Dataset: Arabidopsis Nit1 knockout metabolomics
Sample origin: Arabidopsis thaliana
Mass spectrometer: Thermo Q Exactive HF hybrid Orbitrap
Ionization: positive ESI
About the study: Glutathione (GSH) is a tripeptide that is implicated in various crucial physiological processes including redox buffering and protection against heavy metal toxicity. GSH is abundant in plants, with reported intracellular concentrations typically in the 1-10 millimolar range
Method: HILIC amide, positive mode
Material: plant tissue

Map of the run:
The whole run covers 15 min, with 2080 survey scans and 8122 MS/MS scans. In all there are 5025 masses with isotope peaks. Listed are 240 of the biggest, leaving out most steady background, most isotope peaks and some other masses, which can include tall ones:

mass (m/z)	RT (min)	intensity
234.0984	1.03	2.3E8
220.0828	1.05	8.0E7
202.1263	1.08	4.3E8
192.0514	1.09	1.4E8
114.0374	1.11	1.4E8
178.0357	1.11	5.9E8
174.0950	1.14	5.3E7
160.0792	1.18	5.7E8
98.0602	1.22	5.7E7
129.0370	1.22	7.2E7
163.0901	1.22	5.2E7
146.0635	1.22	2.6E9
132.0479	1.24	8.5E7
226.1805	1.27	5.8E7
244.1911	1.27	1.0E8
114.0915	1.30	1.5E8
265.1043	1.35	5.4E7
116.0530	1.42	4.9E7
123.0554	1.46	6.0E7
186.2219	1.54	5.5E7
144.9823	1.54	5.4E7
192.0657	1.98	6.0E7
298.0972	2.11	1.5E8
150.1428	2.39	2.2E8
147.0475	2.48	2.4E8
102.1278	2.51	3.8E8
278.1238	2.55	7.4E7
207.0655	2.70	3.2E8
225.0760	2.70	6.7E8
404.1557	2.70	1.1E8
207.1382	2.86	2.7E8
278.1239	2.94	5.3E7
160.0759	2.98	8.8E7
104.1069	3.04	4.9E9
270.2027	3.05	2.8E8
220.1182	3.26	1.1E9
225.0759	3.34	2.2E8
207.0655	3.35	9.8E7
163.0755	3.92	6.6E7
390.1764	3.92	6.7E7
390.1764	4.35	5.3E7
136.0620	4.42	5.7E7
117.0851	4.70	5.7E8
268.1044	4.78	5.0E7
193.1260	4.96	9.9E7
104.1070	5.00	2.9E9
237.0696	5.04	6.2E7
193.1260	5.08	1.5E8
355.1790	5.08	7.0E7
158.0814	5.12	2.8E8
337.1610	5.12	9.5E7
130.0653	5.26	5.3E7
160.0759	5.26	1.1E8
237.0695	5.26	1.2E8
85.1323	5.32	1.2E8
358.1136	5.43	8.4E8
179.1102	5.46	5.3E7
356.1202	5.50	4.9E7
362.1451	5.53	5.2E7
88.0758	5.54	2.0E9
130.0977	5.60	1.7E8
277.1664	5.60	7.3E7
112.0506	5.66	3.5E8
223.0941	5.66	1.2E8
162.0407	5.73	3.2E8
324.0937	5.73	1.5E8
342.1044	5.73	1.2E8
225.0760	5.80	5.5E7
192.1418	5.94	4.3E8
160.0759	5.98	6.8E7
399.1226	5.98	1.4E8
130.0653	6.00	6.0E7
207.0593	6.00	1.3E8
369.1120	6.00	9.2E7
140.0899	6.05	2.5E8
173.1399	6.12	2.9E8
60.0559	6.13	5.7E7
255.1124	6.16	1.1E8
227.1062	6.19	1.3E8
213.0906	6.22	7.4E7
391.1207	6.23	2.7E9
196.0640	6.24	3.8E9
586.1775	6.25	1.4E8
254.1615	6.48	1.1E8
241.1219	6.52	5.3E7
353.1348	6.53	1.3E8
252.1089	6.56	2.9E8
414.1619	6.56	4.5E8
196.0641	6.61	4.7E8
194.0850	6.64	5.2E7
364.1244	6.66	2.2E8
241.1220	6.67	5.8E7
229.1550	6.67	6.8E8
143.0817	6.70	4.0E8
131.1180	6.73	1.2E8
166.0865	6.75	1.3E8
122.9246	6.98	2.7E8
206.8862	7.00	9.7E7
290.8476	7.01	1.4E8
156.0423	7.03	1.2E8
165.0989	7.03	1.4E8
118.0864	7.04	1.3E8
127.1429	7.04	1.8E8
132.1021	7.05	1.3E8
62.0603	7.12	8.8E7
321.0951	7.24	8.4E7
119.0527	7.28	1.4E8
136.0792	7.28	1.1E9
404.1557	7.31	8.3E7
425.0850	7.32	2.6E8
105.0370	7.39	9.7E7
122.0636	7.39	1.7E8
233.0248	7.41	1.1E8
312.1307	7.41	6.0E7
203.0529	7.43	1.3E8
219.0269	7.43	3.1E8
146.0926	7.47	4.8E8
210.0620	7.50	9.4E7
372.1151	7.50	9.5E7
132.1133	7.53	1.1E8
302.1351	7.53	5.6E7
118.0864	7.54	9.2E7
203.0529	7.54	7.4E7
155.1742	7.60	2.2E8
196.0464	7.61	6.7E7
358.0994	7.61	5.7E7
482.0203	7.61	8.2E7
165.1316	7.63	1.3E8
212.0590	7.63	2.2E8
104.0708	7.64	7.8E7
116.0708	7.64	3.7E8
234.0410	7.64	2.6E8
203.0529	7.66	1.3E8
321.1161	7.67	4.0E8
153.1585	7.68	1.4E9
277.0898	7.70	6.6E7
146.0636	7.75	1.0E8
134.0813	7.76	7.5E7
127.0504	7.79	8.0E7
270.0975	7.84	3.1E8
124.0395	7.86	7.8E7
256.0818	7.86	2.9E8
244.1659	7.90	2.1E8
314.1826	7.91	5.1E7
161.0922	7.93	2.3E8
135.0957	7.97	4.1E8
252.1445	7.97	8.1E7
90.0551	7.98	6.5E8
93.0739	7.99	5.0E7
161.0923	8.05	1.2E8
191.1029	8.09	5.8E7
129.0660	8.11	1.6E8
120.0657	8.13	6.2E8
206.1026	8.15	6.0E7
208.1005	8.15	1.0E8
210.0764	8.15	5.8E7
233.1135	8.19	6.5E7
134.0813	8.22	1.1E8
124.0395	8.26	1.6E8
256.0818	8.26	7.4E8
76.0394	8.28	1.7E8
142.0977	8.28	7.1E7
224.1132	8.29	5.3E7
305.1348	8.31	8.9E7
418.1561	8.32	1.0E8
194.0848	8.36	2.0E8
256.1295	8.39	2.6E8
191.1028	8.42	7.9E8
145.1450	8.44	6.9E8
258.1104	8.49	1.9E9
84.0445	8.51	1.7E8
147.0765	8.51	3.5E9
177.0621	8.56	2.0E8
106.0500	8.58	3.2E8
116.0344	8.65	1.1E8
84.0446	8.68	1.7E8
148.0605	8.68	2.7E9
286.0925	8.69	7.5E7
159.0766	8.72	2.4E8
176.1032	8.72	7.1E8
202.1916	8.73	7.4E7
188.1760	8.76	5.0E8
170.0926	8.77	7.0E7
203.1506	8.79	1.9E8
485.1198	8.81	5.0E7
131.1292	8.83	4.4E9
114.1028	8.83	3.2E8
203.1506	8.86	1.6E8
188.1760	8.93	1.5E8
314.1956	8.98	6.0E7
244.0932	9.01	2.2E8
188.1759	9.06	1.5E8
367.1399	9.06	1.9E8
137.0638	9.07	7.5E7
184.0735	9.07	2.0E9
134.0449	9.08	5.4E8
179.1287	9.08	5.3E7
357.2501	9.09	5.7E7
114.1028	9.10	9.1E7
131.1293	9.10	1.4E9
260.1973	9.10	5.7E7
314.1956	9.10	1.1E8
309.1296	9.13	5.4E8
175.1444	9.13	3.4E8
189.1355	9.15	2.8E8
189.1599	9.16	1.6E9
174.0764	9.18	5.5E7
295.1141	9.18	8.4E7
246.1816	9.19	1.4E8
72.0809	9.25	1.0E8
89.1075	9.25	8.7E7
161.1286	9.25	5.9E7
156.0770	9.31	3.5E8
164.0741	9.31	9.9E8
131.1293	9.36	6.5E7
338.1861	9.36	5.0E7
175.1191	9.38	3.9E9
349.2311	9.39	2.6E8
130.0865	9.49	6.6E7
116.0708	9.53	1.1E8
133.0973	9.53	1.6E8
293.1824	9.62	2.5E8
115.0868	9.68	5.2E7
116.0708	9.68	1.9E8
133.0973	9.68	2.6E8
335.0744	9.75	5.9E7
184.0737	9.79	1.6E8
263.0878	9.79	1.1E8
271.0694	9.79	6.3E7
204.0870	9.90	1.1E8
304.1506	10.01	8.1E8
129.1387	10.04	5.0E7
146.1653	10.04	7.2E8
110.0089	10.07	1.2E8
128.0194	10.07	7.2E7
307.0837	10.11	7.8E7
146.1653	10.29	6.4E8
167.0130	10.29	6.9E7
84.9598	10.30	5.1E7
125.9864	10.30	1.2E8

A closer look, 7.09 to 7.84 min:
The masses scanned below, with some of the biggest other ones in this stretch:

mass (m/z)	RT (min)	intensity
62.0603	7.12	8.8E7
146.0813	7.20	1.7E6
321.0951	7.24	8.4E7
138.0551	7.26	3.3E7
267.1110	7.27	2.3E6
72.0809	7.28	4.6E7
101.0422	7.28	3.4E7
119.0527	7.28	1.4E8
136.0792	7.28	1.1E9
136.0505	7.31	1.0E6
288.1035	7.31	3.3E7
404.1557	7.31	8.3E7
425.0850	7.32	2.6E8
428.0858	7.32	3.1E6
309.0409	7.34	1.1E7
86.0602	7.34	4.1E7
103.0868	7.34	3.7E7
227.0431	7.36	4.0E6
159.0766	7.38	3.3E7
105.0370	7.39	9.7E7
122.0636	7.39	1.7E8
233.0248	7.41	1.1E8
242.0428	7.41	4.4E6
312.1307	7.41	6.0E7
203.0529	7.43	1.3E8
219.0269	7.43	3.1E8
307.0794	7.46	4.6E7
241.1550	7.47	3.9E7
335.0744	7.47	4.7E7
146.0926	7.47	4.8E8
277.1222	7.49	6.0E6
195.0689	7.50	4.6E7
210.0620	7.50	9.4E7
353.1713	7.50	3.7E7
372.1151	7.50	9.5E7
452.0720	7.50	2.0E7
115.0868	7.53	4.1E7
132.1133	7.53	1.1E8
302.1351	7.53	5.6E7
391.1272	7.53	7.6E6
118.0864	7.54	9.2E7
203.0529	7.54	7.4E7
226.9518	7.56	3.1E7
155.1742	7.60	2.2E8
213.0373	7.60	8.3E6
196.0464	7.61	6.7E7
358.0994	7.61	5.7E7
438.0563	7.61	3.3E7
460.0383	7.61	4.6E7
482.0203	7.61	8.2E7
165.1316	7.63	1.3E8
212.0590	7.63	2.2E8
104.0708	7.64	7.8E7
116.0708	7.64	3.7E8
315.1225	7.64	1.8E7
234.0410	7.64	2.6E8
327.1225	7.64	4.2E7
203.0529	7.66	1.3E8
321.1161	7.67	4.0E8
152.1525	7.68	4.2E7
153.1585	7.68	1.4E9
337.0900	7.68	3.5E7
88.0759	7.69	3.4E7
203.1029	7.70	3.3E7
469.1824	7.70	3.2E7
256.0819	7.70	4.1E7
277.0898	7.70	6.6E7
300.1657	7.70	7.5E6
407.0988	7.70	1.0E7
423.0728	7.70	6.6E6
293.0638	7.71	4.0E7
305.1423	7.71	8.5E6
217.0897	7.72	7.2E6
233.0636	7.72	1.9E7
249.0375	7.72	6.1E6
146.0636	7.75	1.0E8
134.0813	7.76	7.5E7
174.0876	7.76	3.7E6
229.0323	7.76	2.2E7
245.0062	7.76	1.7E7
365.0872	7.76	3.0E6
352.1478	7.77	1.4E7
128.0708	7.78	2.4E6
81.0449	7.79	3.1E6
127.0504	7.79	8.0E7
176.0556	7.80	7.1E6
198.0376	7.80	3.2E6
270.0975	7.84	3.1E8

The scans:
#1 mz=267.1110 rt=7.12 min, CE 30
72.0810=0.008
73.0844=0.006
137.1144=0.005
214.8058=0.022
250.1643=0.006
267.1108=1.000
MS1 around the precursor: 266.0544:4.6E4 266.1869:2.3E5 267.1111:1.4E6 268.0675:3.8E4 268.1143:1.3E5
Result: Ion formula C11H20KN2O3+; adduct and structure open. This ion alone may not settle the call.

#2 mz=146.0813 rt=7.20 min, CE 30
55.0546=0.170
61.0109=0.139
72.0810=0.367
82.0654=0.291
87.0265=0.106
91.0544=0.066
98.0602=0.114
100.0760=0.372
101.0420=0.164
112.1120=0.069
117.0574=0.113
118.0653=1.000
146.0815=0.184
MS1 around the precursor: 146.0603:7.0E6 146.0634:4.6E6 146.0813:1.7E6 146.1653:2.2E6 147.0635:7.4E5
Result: C6H12NO3+; most likely C6H11NO3 as [M+H]+. No structure assigned. The spectrum may be mixed.

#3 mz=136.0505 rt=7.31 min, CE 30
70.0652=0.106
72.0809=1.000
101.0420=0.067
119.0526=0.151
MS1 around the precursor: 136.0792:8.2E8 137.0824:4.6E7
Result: Low-mass fragments fit 72.0809 C4H10N+, 70.0652 C4H8N+. The spectrum may be mixed.

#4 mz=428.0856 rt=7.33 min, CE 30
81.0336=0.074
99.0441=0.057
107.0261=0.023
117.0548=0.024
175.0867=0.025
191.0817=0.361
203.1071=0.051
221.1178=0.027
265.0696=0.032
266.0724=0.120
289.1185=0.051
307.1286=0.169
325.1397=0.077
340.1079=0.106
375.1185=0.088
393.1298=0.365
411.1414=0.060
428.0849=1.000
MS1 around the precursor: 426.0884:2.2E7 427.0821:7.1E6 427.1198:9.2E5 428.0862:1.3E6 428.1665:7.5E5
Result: Low-mass fragments fit 117.0548 C5H9O3+, 99.0441 C5H7O2+, 81.0336 C5H5O+.

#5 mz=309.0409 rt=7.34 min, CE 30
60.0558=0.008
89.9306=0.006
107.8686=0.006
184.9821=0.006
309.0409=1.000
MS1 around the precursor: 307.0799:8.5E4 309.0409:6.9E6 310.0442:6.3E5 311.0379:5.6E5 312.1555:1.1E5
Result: Reads as inorganic or metal-containing ion.

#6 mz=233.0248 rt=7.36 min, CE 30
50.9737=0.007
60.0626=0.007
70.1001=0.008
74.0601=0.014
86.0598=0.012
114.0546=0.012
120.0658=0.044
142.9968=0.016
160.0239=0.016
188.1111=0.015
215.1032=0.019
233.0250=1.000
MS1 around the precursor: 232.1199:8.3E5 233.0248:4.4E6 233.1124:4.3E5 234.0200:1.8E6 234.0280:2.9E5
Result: No confident match or formula.

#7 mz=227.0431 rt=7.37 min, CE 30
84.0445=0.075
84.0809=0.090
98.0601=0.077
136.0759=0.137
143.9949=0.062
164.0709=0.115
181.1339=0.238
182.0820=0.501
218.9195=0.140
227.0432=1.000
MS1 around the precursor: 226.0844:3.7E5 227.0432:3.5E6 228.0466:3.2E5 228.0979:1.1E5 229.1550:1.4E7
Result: Low-mass fragments fit 84.0445 C4H6NO+.

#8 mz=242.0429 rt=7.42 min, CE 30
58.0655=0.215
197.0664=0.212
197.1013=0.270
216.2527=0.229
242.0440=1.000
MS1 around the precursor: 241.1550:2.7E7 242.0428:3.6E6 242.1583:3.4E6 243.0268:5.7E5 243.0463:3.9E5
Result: Ion formula probably C6H13NO7P+. This ion alone may not settle the call. The spectrum may be mixed.

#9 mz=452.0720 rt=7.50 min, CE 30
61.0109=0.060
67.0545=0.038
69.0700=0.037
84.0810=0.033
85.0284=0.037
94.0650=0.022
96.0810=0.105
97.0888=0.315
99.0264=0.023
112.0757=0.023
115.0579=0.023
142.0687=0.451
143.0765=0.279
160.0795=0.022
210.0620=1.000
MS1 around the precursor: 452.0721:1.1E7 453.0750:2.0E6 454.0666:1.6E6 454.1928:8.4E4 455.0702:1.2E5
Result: Likely (Methylsulfinyl)pentyl glucosinolate, C[S+]([O-])CCCCCC(=NOS(=O)(=O)O)SC1OC(CO)C(O)C(O)C1O (C13H25NO10S3, [M+H]+).
Ranked candidates for C13H25NO10S3 [M+H]+: 0.87 (Methylsulfinyl)pentyl glucosinolate, C[S+]([O-])CCCCCC(=NOS(=O)(=O)O)SC1OC(CO)C(O)C(O)C1O | 0.13 other
Fragment ions: m/z 142.0687 C7H12NS+ | m/z 96.0810 C6H10N+ | m/z 61.0109 C2H5S+

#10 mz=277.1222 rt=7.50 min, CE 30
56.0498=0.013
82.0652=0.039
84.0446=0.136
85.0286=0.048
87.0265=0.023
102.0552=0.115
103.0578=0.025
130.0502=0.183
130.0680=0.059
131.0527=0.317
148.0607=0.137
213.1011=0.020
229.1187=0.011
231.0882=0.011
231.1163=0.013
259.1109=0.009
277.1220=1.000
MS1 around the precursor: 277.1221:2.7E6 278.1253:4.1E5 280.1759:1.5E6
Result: C11H21N2O4S+; most likely C11H20N2O4S as [M+H]+. No structure assigned.
Fragment ions: m/z 277.1220 C11H21N2O4S+ precursor | m/z 231.1163 C10H19N2O2S+ | m/z 148.0607 C5H10NO4+ | m/z 131.0527 C6H11OS+ | m/z 130.0680 C6H12NS+ | m/z 130.0502 C5H8NO3+ | m/z 102.0552 C4H8NO2+ | m/z 87.0265 C4H7S+ | m/z 85.0286 C4H5O2+ | m/z 84.0446 C4H6NO+ | m/z 82.0652 C5H8N+

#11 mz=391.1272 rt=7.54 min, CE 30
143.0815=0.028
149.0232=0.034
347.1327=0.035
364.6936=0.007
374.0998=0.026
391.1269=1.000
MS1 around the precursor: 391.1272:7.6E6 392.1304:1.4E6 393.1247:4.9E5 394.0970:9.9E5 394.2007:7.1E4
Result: Ion formula probably C20H20N2NaO5+. A better scan would help confirm this.
Fragment ions: m/z 391.1269 C20H20N2NaO5+ precursor | m/z 374.0998 C20H17NNaO5+ | m/z 149.0232 C8H5O3+ | m/z 143.0815 C6H11N2O2+

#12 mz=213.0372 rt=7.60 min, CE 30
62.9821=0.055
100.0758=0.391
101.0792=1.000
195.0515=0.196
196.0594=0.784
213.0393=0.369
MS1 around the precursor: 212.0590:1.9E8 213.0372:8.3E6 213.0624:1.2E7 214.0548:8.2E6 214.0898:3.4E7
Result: Ion formula C7H10NaO6+; adduct and structure open. A better scan would help confirm this. The spectrum may be mixed.

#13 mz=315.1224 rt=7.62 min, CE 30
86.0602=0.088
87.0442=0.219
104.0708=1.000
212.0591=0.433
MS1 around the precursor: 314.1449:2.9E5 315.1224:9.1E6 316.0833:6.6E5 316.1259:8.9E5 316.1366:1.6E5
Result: Low-mass fragments fit 104.0708 C4H10NO2+, 87.0442 C4H7O2+, 86.0602 C4H8NO+. Ranked ion formulas (unconfirmed): C10H23N2O7S+ 0.14.

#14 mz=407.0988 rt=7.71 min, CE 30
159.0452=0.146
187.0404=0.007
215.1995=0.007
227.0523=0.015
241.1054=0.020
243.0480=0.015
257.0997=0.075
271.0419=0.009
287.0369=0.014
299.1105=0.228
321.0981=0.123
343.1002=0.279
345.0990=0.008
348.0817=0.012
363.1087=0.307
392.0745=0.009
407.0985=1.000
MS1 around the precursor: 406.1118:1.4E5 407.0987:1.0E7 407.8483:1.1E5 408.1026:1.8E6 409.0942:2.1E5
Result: C14H24NaO10S+; most likely C14H24O10S as [M+Na]+. No structure assigned.
Fragment ions: m/z 407.0985 C14H24NaO10S+ precursor | m/z 363.1087 C13H24NaO8S+ | m/z 343.1002 C13H20NaO9+ | m/z 321.0981 C11H22NaO7S+ | m/z 299.1105 C12H20NaO7+ | m/z 287.0369 C9H12NaO9+ | m/z 257.0997 C10H18NaO6+ | m/z 243.0480 C8H12NaO7+ | m/z 241.1054 C10H18NaO5+ | m/z 227.0523 C8H12NaO6+

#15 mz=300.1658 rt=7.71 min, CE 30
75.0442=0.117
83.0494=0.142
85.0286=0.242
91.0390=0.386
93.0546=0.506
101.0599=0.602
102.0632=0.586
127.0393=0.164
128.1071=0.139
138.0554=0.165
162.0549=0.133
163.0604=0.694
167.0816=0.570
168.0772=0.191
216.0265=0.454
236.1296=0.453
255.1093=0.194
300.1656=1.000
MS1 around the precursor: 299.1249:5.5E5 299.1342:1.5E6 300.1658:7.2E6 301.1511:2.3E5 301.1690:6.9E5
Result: Ion formula probably C11H26NO8+. A better scan would help confirm this.
Fragment ions: m/z 300.1656 C11H26NO8+ precursor | m/z 163.0604 C6H11O5+ | m/z 162.0549 C9H8NO2+ | m/z 127.0393 C6H7O3+ | m/z 101.0599 C5H9O2+ | m/z 93.0546 C3H9O3+ | m/z 91.0390 C3H7O3+ | m/z 85.0286 C4H5O2+ | m/z 83.0494 C5H7O+ | m/z 75.0442 C3H7O2+

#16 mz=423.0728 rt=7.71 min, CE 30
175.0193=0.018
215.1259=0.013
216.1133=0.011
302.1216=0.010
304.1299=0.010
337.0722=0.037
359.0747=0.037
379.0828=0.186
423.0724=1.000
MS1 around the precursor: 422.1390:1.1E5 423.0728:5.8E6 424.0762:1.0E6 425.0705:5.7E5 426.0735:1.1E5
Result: Appears at about the same time as scan 14, and the two masses fit one molecule, C14H24O10S, as [M+Na]+ there and [M+K]+ here. From this scan alone: Losses from the precursor: CO2 to 379.0828, C3H2O3 to 337.0722. Ranked ion formulas (unconfirmed): C17H20NaO9S+ 0.57. Top candidate: [M+Na]+ of C17H20O9S. Assuming C17H20NaO9S+: assigned product ions: 379.0828 C16H20NaO7S+, 359.0747 C16H16NaO8+, 337.0722 C14H18NaO6S+, 175.0193 C8H8NaOS+.

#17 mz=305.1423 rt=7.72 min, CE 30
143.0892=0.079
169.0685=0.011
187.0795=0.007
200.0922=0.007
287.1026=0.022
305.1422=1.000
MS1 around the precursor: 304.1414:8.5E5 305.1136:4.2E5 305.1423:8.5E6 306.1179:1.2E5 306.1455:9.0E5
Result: Losses from the precursor: C6H10O5 to 143.0892. Ranked ion formulas (unconfirmed): C14H25O5S+ 0.29.

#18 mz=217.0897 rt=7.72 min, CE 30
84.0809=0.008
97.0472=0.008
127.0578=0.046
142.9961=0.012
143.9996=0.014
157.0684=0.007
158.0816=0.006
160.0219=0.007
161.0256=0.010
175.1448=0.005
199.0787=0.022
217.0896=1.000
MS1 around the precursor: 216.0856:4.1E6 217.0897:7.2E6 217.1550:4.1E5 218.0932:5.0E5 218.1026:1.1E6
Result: Losses from the precursor: H2O to 199.0787, C2H4O2 to 157.0684.

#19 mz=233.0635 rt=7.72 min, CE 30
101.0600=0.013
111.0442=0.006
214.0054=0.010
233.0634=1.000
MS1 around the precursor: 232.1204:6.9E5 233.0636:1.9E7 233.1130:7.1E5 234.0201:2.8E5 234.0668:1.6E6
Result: C7H14NaO7+; most likely C7H14O7 as [M+Na]+. No structure assigned. This ion alone may not settle the call.
Fragment ions: m/z 233.0634 C7H14NaO7+ precursor | m/z 111.0442 C6H7O2+ | m/z 101.0600 C5H9O2+

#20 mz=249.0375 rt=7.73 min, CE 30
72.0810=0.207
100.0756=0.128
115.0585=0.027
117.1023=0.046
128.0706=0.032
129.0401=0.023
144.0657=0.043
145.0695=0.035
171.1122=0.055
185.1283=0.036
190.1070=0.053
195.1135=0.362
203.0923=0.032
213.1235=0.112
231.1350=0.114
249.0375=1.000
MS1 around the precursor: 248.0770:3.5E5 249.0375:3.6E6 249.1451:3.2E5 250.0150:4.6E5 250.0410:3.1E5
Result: Appears at about the same time as scan 19, and the two masses fit one molecule, C7H14O7, as [M+Na]+ there and [M+K]+ here. The ion is then C7H14KO7+.

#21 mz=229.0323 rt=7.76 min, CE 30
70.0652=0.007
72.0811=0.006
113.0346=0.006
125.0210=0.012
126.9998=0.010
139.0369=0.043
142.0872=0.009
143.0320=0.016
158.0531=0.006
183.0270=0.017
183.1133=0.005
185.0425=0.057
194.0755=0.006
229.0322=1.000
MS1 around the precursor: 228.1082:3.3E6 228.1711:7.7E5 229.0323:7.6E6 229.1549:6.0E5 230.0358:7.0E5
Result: Losses from the precursor: CO2 to 185.0425, CH2O2 to 183.0270, C3H2O3 to 143.0320. Low-mass fragments fit 113.0346 C4H5N2O2+.

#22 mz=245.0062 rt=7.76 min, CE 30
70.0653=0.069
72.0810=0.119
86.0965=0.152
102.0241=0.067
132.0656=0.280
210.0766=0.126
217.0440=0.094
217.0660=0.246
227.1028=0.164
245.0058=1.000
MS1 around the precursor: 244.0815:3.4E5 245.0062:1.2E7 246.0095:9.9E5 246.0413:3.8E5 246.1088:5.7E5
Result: No confident match or formula.

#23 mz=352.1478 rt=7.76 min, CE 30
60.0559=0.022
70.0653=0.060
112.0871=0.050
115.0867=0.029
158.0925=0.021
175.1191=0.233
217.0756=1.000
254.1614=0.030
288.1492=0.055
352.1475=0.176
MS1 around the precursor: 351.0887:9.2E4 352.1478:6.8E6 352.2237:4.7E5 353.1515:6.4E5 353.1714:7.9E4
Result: Low-mass fragments fit 70.0653 C4H8N+.

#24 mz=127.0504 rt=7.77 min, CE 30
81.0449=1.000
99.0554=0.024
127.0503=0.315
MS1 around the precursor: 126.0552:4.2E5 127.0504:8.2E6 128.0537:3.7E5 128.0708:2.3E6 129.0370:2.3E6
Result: Likely 4-imidazoleacetic acid, O=C(O)Cc1cnc[nH]1 (C5H6N2O2, [M+H]+).
Ranked candidates for C5H6N2O2 [M+H]+: 0.79 4-imidazoleacetic acid, O=C(O)Cc1cnc[nH]1 | 0.21 other
Fragment ions: m/z 127.0503 C5H7N2O2+ precursor | m/z 81.0449 C4H5N2+

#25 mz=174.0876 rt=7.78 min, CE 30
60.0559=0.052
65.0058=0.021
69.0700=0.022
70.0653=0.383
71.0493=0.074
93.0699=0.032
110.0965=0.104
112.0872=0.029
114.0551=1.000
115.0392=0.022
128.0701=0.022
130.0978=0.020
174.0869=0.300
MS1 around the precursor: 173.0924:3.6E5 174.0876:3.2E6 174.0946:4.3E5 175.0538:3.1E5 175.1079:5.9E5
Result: Tentatively 2-oxoarginine, N=C(N)NCCCC(=O)C(=O)O (C6H11N3O3, [M+H]+).
Ranked candidates for C6H11N3O3 [M+H]+: 0.70 2-oxoarginine, N=C(N)NCCCC(=O)C(=O)O | 0.30 other
Fragment ions: m/z 174.0869 C6H12N3O3+ precursor | m/z 114.0551 C5H8NO2+ | m/z 71.0493 C4H7O+ | m/z 70.0653 C4H8N+

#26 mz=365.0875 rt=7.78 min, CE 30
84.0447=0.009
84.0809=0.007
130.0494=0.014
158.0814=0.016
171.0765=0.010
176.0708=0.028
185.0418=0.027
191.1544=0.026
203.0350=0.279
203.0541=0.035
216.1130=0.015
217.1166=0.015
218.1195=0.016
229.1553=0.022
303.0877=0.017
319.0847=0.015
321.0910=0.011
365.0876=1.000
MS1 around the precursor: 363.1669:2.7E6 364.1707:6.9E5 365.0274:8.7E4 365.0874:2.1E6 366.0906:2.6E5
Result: Losses from the precursor: C6H10O5 to 203.0350. Low-mass fragments fit 158.0814 C7H12NO3+.

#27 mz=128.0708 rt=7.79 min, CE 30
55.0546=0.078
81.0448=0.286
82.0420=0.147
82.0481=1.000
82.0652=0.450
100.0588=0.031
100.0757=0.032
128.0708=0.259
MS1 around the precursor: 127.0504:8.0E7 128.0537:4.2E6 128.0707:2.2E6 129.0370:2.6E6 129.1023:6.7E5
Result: Ion formula probably C6H10NO2+. May be an in-source fragment. Much of the strong signal is not assigned to this ion. The spectrum may be mixed.

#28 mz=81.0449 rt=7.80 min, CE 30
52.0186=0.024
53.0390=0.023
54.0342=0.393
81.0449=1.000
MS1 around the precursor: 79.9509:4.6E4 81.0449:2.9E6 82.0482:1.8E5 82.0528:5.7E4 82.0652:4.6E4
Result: Appears at about the same time as scan 24, whose fragments include this mass, so it may be a piece formed before the scan. Going by this scan only: C4H5N2+; most likely C4H4N2 as [M+H]+. No structure assigned.
Ranked candidates for C4H4N2 [M+H]+: 0.56 Pyridazine, c1ccnnc1 | 0.05 Pyrimidine, c1cncnc1 | 0.04 Pyrazine, c1cnccn1 | 0.35 other
Fragment ions: m/z 81.0449 C4H5N2+ precursor | m/z 54.0342 C3H4N+ | m/z 52.0186 C3H2N+

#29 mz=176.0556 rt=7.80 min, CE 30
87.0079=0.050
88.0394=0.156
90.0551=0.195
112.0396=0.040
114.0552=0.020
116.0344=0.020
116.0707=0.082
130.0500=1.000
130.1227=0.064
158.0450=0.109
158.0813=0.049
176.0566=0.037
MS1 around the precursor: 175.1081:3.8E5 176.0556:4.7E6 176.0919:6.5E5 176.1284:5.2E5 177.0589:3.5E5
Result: Tentatively Alanine, N-(carboxyacetyl)-, CC(NC(=O)CC(=O)O)C(=O)O (C6H9NO5, [M+H]+).
Ranked candidates for C6H9NO5 [M+H]+: 0.64 Alanine, N-(carboxyacetyl)-, CC(NC(=O)CC(=O)O)C(=O)O | 0.05 3-hydroxy-2-(2-oxopropanoylamino)propanoic acid, CC(=O)C(=O)NC(CO)C(=O)O | 0.31 other
Fragment ions: m/z 176.0566 C6H10NO5+ precursor | m/z 158.0450 C6H8NO4+ | m/z 130.0500 C5H8NO3+ | m/z 112.0396 C5H6NO2+ | m/z 90.0551 C3H8NO2+ | m/z 88.0394 C3H6NO2+ | m/z 87.0079 C3H3O3+

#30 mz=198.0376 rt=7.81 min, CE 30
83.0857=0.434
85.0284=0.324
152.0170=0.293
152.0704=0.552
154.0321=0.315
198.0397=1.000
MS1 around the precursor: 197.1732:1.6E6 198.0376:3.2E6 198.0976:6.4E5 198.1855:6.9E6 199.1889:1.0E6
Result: Elutes with scan 29, and the two masses fit one molecule, C6H9NO5, as [M+H]+ there and [M+Na]+ here. That would make the ion C6H9NNaO5+.

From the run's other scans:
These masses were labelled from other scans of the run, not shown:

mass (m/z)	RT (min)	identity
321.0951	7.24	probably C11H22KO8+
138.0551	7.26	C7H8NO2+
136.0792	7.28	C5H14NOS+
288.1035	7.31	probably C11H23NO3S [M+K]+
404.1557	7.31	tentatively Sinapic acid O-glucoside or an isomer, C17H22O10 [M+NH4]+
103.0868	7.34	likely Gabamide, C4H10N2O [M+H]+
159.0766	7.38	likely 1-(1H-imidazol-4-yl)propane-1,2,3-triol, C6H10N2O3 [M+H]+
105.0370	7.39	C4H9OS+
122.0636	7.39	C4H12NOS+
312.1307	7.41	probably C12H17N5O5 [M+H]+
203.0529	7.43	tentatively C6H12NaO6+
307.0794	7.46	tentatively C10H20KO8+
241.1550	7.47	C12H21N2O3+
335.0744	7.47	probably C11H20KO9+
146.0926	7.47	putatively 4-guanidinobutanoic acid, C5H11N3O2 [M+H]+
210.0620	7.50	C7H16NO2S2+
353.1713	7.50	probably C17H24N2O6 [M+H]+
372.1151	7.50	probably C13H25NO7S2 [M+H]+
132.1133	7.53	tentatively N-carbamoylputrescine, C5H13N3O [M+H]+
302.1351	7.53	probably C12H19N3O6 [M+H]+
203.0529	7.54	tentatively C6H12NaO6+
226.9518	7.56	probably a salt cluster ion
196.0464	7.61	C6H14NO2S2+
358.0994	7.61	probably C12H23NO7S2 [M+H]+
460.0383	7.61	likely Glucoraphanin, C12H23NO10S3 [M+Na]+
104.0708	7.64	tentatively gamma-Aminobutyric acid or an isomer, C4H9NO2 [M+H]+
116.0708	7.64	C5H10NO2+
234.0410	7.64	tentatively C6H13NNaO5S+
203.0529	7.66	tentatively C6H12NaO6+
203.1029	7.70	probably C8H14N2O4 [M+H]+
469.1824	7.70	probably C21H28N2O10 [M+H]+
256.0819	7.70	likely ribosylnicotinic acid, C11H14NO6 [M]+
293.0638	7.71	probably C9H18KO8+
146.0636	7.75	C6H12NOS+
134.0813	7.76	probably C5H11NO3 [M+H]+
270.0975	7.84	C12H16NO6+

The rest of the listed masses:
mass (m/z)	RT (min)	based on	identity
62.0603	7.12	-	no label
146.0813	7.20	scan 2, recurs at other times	probably C6H11NO3 [M+H]+ (the spectrum may be mixed) (perhaps background, or a peak's tail)
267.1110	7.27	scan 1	probably C11H20KN2O3+
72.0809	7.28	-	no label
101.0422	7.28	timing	probably [M+H-H2O]+ of the molecule that gives 136.0792 (C5H10OS)
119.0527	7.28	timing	probably [M+H]+ of the molecule that gives 136.0792 (C5H10OS)
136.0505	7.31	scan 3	no label
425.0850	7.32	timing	probably [M+K]+ of the molecule that gives 404.1557 (tentatively Sinapic acid O-glucoside or an isomer)
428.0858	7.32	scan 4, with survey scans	probably an isotope peak of 425.0850
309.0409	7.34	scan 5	probably an inorganic or metal-containing ion
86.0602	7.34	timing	probably [M+H-NH3]+ of the molecule that gives 103.0868 (likely Gabamide)
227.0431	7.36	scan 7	no label
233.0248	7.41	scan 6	no label
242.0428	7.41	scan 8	tentatively C6H13NO7P+ (the spectrum may be mixed)
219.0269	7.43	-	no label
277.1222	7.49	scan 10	probably C11H20N2O4S [M+H]+
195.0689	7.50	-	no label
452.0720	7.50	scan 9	likely (Methylsulfinyl)pentyl glucosinolate, C13H25NO10S3 [M+H]+
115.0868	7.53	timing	probably [M+H-NH3]+ of the molecule that gives 132.1133 (tentatively N-carbamoylputrescine)
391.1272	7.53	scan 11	tentatively C20H20N2NaO5+
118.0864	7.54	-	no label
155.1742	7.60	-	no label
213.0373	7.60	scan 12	probably C7H10NaO6+ (the spectrum may be mixed)
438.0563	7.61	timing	probably [M+H]+ of the molecule that gives 460.0383 (likely Glucoraphanin)
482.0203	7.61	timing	probably [M+2Na-H]+ of the molecule that gives 460.0383 (likely Glucoraphanin)
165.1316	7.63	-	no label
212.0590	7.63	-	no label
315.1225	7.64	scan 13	no label
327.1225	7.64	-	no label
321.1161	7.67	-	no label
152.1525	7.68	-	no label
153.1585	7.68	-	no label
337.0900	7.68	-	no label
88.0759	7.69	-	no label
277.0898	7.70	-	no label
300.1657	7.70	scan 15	tentatively C11H26NO8+
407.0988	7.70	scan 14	probably C14H24O10S [M+Na]+
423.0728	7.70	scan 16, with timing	probably [M+K]+ of the molecule that gives 407.0988 (C14H24O10S)
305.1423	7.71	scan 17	no label
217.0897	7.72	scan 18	no label
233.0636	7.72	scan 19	probably C7H14O7 [M+Na]+
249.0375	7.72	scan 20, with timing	probably [M+K]+ of the molecule that gives 233.0636 (C7H14O7)
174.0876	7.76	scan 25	tentatively 2-oxoarginine, C6H11N3O3 [M+H]+
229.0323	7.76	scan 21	no label
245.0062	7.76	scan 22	no label
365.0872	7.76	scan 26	no label
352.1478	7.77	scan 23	no label
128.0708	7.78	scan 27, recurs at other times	tentatively C6H10NO2+ (the spectrum may be mixed) (perhaps background, or a peak's tail)
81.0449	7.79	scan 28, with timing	C4H5N2+, probably an in-source fragment of the molecule that gives 127.0504 (likely 4-imidazoleacetic acid)
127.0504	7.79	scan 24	likely 4-imidazoleacetic acid, C5H6N2O2 [M+H]+
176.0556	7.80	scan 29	tentatively Alanine, N-(carboxyacetyl)-, C6H9NO5 [M+H]+
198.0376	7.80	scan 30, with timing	probably [M+Na]+ of the molecule that gives 176.0556 (tentatively Alanine, N-(carboxyacetyl)-)

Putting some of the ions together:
- At 7.28 min, 3 masses probably come from one molecule, C5H10OS: 136.0792 [M+NH4]+, 119.0527 [M+H]+ and 101.0422 [M+H-H2O]+.
- At 7.31 min, 2 masses probably come from one molecule, tentatively Sinapic acid O-glucoside or an isomer (C17H22O10): 404.1557 [M+NH4]+ and 425.0850 [M+K]+.
- At 7.34 min, 2 masses probably come from one molecule, likely Gabamide (C4H10N2O): 103.0868 [M+H]+ and 86.0602 [M+H-NH3]+.
- At 7.53 min, 2 masses probably come from one molecule, tentatively N-carbamoylputrescine (C5H13N3O): 132.1133 [M+H]+ and 115.0868 [M+H-NH3]+.
- At 7.61 min, 3 masses probably come from one molecule, likely Glucoraphanin (C12H23NO10S3): 460.0383 [M+Na]+, 438.0563 [M+H]+ and 482.0203 [M+2Na-H]+.
- At 7.70 min, 2 masses probably come from one molecule, C14H24O10S: 407.0988 [M+Na]+ and 423.0728 [M+K]+.
- At 7.72 min, 2 masses probably come from one molecule, C7H14O7: 233.0636 [M+Na]+ and 249.0375 [M+K]+.
- At 7.79 min, 2 masses probably come from one molecule, likely 4-imidazoleacetic acid (C5H6N2O2): 127.0504 [M+H]+ and 81.0449 fragment.
- At 7.80 min, 2 masses probably come from one molecule, tentatively Alanine, N-(carboxyacetyl)- (C6H9NO5): 176.0556 [M+H]+ and 198.0376 [M+Na]+.